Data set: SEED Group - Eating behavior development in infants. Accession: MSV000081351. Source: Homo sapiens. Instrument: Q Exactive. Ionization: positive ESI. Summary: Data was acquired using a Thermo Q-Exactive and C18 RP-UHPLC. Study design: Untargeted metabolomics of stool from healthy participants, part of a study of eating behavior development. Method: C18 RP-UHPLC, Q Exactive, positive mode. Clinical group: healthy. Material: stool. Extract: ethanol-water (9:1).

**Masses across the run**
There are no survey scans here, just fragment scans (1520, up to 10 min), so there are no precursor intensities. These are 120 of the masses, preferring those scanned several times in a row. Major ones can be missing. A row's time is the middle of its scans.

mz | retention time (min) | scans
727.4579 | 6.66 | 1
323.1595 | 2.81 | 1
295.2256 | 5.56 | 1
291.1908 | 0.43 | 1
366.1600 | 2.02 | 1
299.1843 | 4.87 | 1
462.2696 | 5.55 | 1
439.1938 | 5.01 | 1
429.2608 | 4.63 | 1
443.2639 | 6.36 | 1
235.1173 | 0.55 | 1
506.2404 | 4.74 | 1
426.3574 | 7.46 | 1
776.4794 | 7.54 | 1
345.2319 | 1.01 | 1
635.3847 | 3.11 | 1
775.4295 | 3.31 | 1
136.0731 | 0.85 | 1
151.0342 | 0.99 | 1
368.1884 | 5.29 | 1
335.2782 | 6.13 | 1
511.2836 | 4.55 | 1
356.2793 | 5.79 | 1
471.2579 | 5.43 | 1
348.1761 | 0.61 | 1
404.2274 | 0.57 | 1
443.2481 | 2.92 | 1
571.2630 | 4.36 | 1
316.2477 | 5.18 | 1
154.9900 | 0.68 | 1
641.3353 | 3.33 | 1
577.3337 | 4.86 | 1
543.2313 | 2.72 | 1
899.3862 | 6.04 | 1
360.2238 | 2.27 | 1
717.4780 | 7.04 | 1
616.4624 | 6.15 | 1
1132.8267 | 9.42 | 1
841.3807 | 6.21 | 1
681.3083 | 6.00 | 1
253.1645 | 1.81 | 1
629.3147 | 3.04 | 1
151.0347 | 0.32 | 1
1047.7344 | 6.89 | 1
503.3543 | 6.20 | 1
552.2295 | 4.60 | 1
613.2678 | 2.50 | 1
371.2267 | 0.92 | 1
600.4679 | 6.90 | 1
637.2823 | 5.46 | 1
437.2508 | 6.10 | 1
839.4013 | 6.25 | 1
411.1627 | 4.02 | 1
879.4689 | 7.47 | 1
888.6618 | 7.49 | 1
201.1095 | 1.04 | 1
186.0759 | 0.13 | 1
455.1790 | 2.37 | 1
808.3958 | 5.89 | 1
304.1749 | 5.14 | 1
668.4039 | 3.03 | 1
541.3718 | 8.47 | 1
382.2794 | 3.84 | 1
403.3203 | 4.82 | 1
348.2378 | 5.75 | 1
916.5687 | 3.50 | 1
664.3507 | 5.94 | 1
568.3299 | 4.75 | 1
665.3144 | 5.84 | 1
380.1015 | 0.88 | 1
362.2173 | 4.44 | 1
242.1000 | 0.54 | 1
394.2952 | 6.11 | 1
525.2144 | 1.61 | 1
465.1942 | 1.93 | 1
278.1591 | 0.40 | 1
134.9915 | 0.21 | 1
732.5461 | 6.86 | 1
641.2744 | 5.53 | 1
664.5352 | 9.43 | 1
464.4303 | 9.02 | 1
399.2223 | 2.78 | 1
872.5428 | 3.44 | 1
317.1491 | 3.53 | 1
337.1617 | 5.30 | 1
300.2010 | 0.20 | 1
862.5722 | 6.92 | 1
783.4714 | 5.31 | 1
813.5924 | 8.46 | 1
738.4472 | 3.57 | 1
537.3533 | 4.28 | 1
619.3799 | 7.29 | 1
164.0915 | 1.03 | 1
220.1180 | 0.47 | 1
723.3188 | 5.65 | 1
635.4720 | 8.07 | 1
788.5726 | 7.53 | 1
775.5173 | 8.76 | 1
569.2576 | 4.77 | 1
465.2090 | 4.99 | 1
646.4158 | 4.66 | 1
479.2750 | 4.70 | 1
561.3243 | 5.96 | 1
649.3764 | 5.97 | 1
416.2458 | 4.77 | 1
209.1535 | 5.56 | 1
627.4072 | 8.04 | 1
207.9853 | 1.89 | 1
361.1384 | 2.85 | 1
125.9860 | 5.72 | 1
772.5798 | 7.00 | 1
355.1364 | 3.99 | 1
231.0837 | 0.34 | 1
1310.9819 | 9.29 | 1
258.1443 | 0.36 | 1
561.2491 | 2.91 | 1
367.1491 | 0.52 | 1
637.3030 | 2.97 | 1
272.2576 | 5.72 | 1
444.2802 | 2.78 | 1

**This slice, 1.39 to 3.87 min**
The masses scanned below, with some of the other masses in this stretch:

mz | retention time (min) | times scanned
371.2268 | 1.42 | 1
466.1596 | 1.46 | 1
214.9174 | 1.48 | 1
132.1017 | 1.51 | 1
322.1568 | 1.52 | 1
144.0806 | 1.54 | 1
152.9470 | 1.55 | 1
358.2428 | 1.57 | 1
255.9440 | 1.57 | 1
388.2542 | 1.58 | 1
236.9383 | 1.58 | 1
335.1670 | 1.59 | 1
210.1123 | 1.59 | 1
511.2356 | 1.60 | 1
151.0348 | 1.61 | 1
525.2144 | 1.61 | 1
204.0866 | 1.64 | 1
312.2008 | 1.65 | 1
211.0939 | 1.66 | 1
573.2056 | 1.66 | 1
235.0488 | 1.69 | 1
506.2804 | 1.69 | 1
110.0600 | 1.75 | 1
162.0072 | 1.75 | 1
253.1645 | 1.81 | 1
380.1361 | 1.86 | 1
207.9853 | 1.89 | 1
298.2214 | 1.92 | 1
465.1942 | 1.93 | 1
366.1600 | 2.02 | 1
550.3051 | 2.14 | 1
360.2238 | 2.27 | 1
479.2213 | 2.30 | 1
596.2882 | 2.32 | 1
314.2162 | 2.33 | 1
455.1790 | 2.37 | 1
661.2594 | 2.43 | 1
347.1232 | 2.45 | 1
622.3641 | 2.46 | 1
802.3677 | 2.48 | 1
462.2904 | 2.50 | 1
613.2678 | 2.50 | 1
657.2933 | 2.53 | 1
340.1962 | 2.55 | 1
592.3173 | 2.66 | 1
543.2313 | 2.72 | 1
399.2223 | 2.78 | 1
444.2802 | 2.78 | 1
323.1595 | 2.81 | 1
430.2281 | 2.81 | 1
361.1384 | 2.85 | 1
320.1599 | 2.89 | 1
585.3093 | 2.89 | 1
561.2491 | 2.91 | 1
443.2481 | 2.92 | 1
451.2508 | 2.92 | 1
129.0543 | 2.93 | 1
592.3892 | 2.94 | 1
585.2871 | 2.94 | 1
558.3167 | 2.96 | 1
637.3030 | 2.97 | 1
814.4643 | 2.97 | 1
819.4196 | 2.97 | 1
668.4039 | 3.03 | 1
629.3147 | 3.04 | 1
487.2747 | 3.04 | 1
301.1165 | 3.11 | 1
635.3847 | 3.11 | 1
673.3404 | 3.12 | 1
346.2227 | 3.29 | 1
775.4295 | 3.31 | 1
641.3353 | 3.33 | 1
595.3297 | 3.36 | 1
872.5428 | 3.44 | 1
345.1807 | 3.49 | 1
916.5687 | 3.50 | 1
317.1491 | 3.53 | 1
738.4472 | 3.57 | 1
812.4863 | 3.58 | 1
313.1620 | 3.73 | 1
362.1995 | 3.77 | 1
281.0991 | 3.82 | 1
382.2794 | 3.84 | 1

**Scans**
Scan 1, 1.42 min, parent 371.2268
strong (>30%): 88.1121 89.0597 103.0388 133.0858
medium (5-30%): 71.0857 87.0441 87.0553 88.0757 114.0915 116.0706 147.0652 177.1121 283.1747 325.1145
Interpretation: [M+H]+ of C16H34O9, probably Octaethylene glycol, OCCOCCOCCOCCOCCOCCOCCOCCO. Estimated probability 0.81.
Possible structures for C16H34O9 [M+H]+ (probability):
  Octaethylene glycol, OCCOCCOCCOCCOCCOCCOCCOCCO (0.81)
  not listed (0.19)
Peaks:
  71.0857: C5H11+
  87.0441: C4H7O2+
  89.0597: C4H9O2+
  103.0388: C4H7O3+
  147.0652: C6H11O4+
  177.1121: C8H17O4+
  283.1747: C12H27O7+ (loss of C4H8O2)

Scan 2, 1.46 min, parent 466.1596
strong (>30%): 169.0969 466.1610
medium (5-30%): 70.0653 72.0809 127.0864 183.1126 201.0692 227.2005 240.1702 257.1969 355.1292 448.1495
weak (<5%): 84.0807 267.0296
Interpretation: Precursor loses H2O to 448.1495. Small ions: 169.0969 C8H13N2O2+, 127.0864 C6H11N2O+, 84.0807 C5H10N+, 72.0809 C4H10N+, 70.0653 C4H8N+. Often a marker: 70.0653 (proline immonium); isomers are possible. Candidate ion formulas, none certain: C16H28N5O9S+, score 0.13.

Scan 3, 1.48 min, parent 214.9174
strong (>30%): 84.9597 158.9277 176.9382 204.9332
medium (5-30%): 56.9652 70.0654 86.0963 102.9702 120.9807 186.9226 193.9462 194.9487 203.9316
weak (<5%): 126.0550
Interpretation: Reads as inorganic or metal-containing ion. Estimated probability 0.80.

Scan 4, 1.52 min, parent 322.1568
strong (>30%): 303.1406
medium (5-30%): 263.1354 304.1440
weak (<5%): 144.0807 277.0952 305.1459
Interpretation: Candidate ion formulas, none certain: C16H24N3O2S+, score 0.25.

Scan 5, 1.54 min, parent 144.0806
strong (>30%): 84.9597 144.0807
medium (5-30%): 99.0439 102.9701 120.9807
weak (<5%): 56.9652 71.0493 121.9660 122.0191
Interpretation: Ion formula probably C10H10N+. Some main peaks are unassigned, so the spectrum may be mixed.

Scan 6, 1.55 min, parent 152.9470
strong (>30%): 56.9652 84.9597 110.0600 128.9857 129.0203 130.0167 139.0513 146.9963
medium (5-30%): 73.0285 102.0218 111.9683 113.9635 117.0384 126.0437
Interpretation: No annotation.

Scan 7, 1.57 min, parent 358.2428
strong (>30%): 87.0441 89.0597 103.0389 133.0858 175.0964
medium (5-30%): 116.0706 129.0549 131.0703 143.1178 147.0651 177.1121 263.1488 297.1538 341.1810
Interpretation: Small ions: 147.0651 C6H11O4+, 143.1178 C7H15N2O+, 131.0703 C6H11O3+, 129.0549 C6H9O3+, 116.0706 C5H10NO2+, 103.0389 C4H7O3+, 89.0597 C4H9O2+, 87.0441 C4H7O2+. Often a marker: 89.0597 (polyethylene glycol unit); isomers are possible.

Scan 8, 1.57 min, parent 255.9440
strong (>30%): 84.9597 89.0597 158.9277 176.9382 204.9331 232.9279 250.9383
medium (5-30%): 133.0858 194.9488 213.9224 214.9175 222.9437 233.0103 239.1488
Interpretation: Reads as inorganic or metal-containing ion. Estimated probability 0.80.

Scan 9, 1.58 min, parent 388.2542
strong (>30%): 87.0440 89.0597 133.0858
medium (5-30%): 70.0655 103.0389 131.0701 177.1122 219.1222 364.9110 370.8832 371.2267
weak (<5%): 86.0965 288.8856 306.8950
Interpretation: [M+NH4]+ of C16H34O9, probably Octaethylene glycol, OCCOCCOCCOCCOCCOCCOCCOCCO. Estimated probability 0.86. Likely class: Organooxygen compounds.
Possible structures for C16H34O9 [M+NH4]+ (probability):
  Octaethylene glycol, OCCOCCOCCOCCOCCOCCOCCOCCO (0.86)
  not listed (0.14)
Peaks:
  87.0440: C4H7O2+
  89.0597: C4H9O2+
  103.0389: C4H7O3+
  131.0701: C6H11O3+
  177.1122: C8H17O4+
  371.2267: C16H35O9+ (loss of NH3)

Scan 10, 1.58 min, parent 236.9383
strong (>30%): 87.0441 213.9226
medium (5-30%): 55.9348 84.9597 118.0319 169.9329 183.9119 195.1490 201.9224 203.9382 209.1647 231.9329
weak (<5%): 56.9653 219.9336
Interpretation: Reads as inorganic or metal-containing ion. Estimated probability 0.80.

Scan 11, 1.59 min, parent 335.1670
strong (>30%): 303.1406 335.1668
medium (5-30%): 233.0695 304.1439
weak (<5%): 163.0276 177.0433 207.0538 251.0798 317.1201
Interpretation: Ion formula probably C13H28NaO8+. This ion alone may not settle the call. Estimated probability 0.73.
Peaks:
  303.1406: C12H24NaO7+ (loss of CH4O)
  335.1668: precursor

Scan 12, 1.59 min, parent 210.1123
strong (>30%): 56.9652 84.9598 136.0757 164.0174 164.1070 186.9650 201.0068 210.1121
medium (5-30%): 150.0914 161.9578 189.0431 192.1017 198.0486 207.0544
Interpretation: C11H16NO3+; most likely C11H15NO3 as [M+H]+. No structure assigned. Some main peaks are unassigned, so the spectrum may be mixed.

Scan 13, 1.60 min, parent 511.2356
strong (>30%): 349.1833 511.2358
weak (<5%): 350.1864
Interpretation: C20H40NaO13+; most likely C20H40O13 as [M+Na]+. No structure assigned. This ion alone may not settle the call. Estimated probability 0.88.
Peaks:
  349.1833: C14H30NaO8+
  511.2358: precursor

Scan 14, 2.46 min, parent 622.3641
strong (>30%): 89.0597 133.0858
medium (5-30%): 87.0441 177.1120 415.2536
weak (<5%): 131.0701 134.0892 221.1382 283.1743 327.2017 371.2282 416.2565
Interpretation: C26H56NO15+; most likely C26H52O15 as [M+NH4]+. No structure assigned. Estimated probability 0.73.
Possible structures for C26H52O15 [M+NH4]+ (probability):
  CC1OC(OCCOCCOCCOCCOCCOCCOCCOCCOCCOCCO)C(O)C(O)C1O (in silico) (0.10)
  OCCOCCOCCOCCOCCOCCOCCOCCOCCOCCOC1CC(O)C(O)C(CO)O1 (in silico) (0.03)
  not listed (0.87)
Peaks:
  87.0441: C4H7O2+
  89.0597: C4H9O2+
  177.1120: C8H17O4+
  221.1382: C10H21O5+
  415.2536: C18H39O10+

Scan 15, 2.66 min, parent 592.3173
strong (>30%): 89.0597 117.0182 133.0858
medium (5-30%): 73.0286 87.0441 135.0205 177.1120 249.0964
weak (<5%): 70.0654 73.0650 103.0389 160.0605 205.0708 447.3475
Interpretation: C24H50NO15+; most likely C24H46O15 as [M+NH4]+. No structure assigned. Estimated probability 0.97.
Possible structures for C24H46O15 [M+NH4]+ (probability):
  O=C(O)C(=O)OCCOCCOCCOCCOCCOCCOCCOCCOCCOCCOCCO (in silico) (0.19)
  OCCOCCOCCOCCOCCOCCOCCOCCOCCOCCOCCOC12OC1(O)O2 (0.04)
  not listed (0.77)
Peaks:
  73.0286: C3H5O2+
  87.0441: C4H7O2+
  89.0597: C4H9O2+
  117.0182: C4H5O4+
  177.1120: C8H17O4+
  205.0708: C8H13O6+
  249.0964: C10H17O7+

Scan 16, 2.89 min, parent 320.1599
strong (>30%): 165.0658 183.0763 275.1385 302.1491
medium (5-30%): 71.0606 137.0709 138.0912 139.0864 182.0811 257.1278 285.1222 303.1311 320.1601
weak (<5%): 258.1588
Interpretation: C16H22N3O4+; most likely C16H21N3O4 as [M+H]+. No structure assigned. Estimated probability 0.84.
Peaks:
  71.0606: C3H7N2+
  137.0709: C7H9N2O+
  138.0912: C8H12NO+
  139.0864: C7H11N2O+
  165.0658: C8H9N2O2+
  182.0811: C9H12NO3+
  183.0763: C8H11N2O3+
  257.1278: C15H17N2O2+ (loss of CH5NO2)
  275.1385: C15H19N2O3+ (loss of CH3NO)
  285.1222: C16H17N2O3+ (loss of H2O + NH3)
  302.1491: C16H20N3O3+ (loss of H2O)
  320.1601: precursor

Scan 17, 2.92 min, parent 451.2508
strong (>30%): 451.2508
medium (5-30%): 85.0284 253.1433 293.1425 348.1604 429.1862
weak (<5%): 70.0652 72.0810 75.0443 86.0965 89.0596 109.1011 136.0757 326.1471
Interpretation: Small ions: 136.0757 C8H10NO+, 109.1011 C8H13+, 89.0596 C4H9O2+, 86.0965 C5H12N+, 85.0284 C4H5O2+, 75.0443 C3H7O2+, 72.0810 C4H10N+, 70.0652 C4H8N+. Often a marker: 136.0757 (tyrosine immonium), 89.0596 (polyethylene glycol unit), 70.0652 (proline immonium); isomers are possible.

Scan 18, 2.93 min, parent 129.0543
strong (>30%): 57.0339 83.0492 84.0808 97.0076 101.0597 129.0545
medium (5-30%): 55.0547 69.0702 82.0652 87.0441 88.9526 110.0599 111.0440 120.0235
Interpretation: Precursor loses H2O to 111.0440, CO to 101.0597, CH2O2 to 83.0492, C2H2O3 to 55.0547. Small ions: 111.0440 C6H7O2+, 101.0597 C5H9O2+, 87.0441 C4H7O2+, 83.0492 C5H7O+, 69.0702 C5H9+, 57.0339 C3H5O+, 55.0547 C4H7+.

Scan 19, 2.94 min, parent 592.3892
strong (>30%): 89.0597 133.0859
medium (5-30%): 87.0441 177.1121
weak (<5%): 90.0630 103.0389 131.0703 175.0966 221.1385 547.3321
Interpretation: C26H58NO13+; most likely C26H54O13 as [M+NH4]+. No structure assigned. Estimated probability 0.77.
Possible structures for C26H54O13 [M+NH4]+ (probability):
  CCOCCOCCOCCOCCOCCOCCOCCOCCOCCOCCOCCOCCO (0.43)
  OCCOCCOCCOCCOCCOCCCCOCCOCCOCCOCCOCCOCCO (0.05)
  not listed (0.52)
Peaks:
  87.0441: C4H7O2+
  89.0597: C4H9O2+
  177.1121: C8H17O4+

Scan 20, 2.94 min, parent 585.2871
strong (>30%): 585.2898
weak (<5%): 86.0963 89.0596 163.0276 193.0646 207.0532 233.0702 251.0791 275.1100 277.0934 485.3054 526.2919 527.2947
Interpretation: Small ions: 89.0596 C4H9O2+, 86.0963 C5H12N+. Often a marker: 89.0596 (polyethylene glycol unit), 86.0963 (leucine or isoleucine immonium); isomers are possible.

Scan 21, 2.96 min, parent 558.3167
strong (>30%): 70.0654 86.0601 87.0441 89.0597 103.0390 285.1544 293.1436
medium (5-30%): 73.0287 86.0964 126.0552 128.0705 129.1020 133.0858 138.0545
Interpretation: Small ions: 129.1020 C6H13N2O+, 128.0705 C6H10NO2+, 126.0552 C6H8NO2+, 103.0390 C4H7O3+, 89.0597 C4H9O2+, 87.0441 C4H7O2+, 86.0964 C5H12N+, 86.0601 C4H8NO+, 73.0287 C3H5O2+, 70.0654 C4H8N+. Often a marker: 89.0597 (polyethylene glycol unit), 86.0964 (leucine or isoleucine immonium), 70.0654 (proline immonium); isomers are possible.

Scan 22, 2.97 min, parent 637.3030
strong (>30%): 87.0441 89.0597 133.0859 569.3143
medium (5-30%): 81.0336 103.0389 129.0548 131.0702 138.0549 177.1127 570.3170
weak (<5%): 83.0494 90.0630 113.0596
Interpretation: Small ions: 138.0549 C7H8NO2+, 131.0702 C6H11O3+, 129.0548 C6H9O3+, 103.0389 C4H7O3+, 89.0597 C4H9O2+, 87.0441 C4H7O2+, 81.0336 C5H5O+. Often a marker: 89.0597 (polyethylene glycol unit); isomers are possible. Candidate ion formulas, none certain: C33H49O10S+, score 0.19.

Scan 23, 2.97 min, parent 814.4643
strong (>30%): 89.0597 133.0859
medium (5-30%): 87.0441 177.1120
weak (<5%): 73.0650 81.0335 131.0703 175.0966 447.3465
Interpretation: C34H72NO20+; most likely C34H68O20 as [M+NH4]+. No structure assigned. Estimated probability 0.74.
Possible structures for C34H68O20 [M+NH4]+ (probability):
  OCCOCCOCCOCCOCCOCCOCCOCCOCCOCCOCCOCCOCCOCCOC1OC(CO)C(O)C(O)C1O (in silico) (0.15)
  not listed (0.85)
Peaks:
  87.0441: C4H7O2+
  89.0597: C4H9O2+
  131.0703: C6H11O3+
  177.1120: C8H17O4+

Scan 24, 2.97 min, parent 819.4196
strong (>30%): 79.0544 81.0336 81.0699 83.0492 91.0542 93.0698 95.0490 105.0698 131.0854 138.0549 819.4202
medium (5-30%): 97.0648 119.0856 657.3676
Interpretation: Elutes with scan 23, and together they fit one molecule, C34H68O20, as [M+NH4]+ there and [M+Na]+ here. From this scan alone: Precursor loses C6H10O5 to 657.3676. Small ions: 138.0549 C7H8NO2+, 131.0854 C10H11+, 119.0856 C9H11+, 105.0698 C8H9+, 97.0648 C6H9O+, 95.0490 C6H7O+, 93.0698 C7H9+, 91.0542 C7H7+, 83.0492 C5H7O+, 81.0699 C6H9+, 81.0336 C5H5O+, 79.0544 C6H7+. Often a marker: 91.0542 (benzyl or tropylium); isomers are possible. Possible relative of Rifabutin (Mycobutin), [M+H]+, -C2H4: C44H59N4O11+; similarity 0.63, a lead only.

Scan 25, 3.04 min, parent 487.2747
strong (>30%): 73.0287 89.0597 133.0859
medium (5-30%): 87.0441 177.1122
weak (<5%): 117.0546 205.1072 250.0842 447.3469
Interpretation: Ion formula probably C21H43O12+. Estimated probability 0.86.
Peaks:
  73.0287: C3H5O2+
  87.0441: C4H7O2+
  89.0597: C4H9O2+
  177.1122: C8H17O4+

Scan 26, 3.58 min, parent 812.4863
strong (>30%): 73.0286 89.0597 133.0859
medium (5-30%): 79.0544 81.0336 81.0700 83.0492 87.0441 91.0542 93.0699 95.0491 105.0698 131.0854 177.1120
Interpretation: Small ions: 131.0854 C10H11+, 105.0698 C8H9+, 95.0491 C6H7O+, 93.0699 C7H9+, 91.0542 C7H7+, 89.0597 C4H9O2+, 87.0441 C4H7O2+, 83.0492 C5H7O+, 81.0700 C6H9+, 81.0336 C5H5O+, 79.0544 C6H7+, 73.0286 C3H5O2+. Often a marker: 89.0597 (polyethylene glycol unit); isomers are possible.

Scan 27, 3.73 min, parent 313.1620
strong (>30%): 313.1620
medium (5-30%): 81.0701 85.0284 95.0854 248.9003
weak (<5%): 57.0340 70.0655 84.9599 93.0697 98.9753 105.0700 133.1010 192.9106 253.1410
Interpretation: Precursor loses C2H4O2 to 253.1410. Small ions: 105.0700 C8H9+, 95.0854 C7H11+, 93.0697 C7H9+, 85.0284 C4H5O2+, 81.0701 C6H9+, 70.0655 C4H8N+, 57.0340 C3H5O+. Often a marker: 70.0655 (proline immonium); isomers are possible.

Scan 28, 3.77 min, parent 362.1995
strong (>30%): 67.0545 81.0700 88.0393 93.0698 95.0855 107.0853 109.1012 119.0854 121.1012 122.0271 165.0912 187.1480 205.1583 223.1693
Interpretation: C17H32NO5S+; most likely C17H31NO5S as [M+H]+. No structure assigned. Estimated probability 0.74.
Peaks:
  67.0545: C5H7+
  81.0700: C6H9+
  88.0393: C3H6NO2+
  93.0698: C7H9+
  95.0855: C7H11+
  107.0853: C8H11+
  109.1012: C8H13+
  119.0854: C9H11+
  121.1012: C9H13+
  122.0271: C3H8NO2S+
  165.0912: C10H13O2+
  187.1480: C14H19+
  205.1583: C14H21O+
  223.1693: C14H23O2+

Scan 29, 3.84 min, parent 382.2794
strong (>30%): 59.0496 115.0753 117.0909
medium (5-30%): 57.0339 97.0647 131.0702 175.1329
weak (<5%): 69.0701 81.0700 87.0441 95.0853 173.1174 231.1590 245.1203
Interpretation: C18H40NO7+; most likely C18H36O7 as [M+NH4]+. No structure assigned. Estimated probability 0.96. Likely class: Organooxygen compounds.
Peaks:
  57.0339: C3H5O+
  59.0496: C3H7O+
  97.0647: C6H9O+
  115.0753: C6H11O2+
  117.0909: C6H13O2+
  131.0702: C6H11O3+
  173.1174: C9H17O3+
  175.1329: C9H19O3+

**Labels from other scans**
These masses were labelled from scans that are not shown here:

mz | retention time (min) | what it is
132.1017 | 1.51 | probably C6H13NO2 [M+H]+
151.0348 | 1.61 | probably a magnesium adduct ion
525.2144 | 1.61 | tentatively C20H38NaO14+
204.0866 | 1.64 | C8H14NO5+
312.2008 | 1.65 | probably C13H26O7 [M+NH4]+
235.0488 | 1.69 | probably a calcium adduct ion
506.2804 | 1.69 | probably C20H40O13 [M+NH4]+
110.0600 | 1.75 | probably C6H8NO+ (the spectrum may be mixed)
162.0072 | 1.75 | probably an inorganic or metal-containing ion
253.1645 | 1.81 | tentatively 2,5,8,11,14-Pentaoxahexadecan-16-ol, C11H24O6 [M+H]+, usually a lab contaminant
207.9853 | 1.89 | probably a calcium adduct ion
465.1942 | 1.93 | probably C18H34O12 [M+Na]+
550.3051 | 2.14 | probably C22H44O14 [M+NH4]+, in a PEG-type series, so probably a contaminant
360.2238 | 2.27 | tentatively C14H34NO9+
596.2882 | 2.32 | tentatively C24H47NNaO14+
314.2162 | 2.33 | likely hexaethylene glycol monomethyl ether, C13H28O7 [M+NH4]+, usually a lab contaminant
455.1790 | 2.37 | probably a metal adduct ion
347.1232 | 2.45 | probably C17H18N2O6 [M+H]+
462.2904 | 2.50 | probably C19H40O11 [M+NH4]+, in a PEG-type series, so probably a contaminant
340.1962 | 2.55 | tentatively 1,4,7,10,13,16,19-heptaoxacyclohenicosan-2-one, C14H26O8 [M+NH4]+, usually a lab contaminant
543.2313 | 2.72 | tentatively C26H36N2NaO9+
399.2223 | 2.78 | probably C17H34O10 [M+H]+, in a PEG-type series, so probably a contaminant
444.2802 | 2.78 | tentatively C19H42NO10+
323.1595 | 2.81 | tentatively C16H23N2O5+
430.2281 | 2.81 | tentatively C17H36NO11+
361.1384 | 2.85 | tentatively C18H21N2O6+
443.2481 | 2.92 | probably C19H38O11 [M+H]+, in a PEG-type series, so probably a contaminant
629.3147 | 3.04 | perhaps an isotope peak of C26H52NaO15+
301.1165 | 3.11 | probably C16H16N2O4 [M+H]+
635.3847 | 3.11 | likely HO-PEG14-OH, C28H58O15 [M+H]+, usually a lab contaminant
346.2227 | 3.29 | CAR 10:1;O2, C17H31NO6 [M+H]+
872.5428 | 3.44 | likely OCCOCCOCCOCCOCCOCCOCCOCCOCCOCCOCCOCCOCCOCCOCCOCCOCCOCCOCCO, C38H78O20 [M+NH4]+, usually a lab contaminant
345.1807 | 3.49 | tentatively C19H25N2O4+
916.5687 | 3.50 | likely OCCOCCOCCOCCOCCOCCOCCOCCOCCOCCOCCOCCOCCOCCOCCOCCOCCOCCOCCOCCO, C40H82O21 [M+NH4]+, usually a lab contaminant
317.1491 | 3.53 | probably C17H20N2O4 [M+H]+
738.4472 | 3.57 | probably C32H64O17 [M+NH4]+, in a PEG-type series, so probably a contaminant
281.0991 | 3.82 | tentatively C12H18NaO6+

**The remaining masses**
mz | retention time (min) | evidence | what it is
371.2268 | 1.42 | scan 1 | likely Octaethylene glycol, C16H34O9 [M+H]+, usually a lab contaminant
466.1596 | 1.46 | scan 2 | unlabelled
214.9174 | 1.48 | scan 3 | probably an inorganic or metal-containing ion
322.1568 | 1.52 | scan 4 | unlabelled
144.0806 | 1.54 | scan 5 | tentatively C10H10N+ (the spectrum may be mixed)
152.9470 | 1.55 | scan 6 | unlabelled
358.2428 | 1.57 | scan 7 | unlabelled
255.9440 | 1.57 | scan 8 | probably an inorganic or metal-containing ion
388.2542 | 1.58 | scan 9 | likely Octaethylene glycol, C16H34O9 [M+NH4]+, usually a lab contaminant
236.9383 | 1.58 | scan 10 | probably an inorganic or metal-containing ion
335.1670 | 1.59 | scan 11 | tentatively C13H28NaO8+
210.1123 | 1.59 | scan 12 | probably C11H15NO3 [M+H]+ (the spectrum may be mixed)
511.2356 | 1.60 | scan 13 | probably C20H40O13 [M+Na]+
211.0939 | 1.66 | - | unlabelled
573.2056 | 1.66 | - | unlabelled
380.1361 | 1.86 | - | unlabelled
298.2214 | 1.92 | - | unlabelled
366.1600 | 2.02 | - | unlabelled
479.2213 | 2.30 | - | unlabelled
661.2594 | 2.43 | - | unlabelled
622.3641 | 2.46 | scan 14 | probably C26H52O15 [M+NH4]+
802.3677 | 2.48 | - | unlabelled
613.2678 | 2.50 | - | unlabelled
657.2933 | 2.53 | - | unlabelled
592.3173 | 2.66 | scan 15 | probably C24H46O15 [M+NH4]+
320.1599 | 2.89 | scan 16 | probably C16H21N3O4 [M+H]+
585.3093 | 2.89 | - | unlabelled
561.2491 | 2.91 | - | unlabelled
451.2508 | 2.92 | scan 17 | unlabelled
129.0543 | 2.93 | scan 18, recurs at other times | unlabelled (perhaps background, or a peak's tail)
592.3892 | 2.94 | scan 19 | probably C26H54O13 [M+NH4]+, in a PEG-type series, so probably a contaminant
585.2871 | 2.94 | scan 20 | unlabelled
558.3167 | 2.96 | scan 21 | unlabelled
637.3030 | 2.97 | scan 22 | unlabelled
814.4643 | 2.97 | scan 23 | probably C34H68O20 [M+NH4]+, in a PEG-type series, so probably a contaminant
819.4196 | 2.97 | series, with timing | probably [M+Na]+ of the molecule that gives 814.4643 (C34H68O20), in a PEG-type series, so probably a contaminant
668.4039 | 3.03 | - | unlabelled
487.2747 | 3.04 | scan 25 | tentatively C21H43O12+, in a PEG-type series, so probably a contaminant
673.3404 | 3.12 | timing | probably [M+K]+ of the molecule that gives 635.3847 (likely HO-PEG14-OH), usually a lab contaminant
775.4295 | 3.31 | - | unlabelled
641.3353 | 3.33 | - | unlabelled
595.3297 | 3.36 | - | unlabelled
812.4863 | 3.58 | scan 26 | unlabelled
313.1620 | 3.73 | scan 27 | unlabelled
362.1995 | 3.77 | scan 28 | probably C17H31NO5S [M+H]+
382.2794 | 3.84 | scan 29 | probably C18H36O7 [M+NH4]+

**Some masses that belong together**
- At 2.97 min, 2 masses probably come from one molecule, C34H68O20, in a PEG-type series, so probably a contaminant: 814.4643 [M+NH4]+ and 819.4196 [M+Na]+.
- At 3.11 min, 2 masses probably come from one molecule, likely HO-PEG14-OH (C28H58O15), usually a lab contaminant: 635.3847 [M+H]+ and 673.3404 [M+K]+.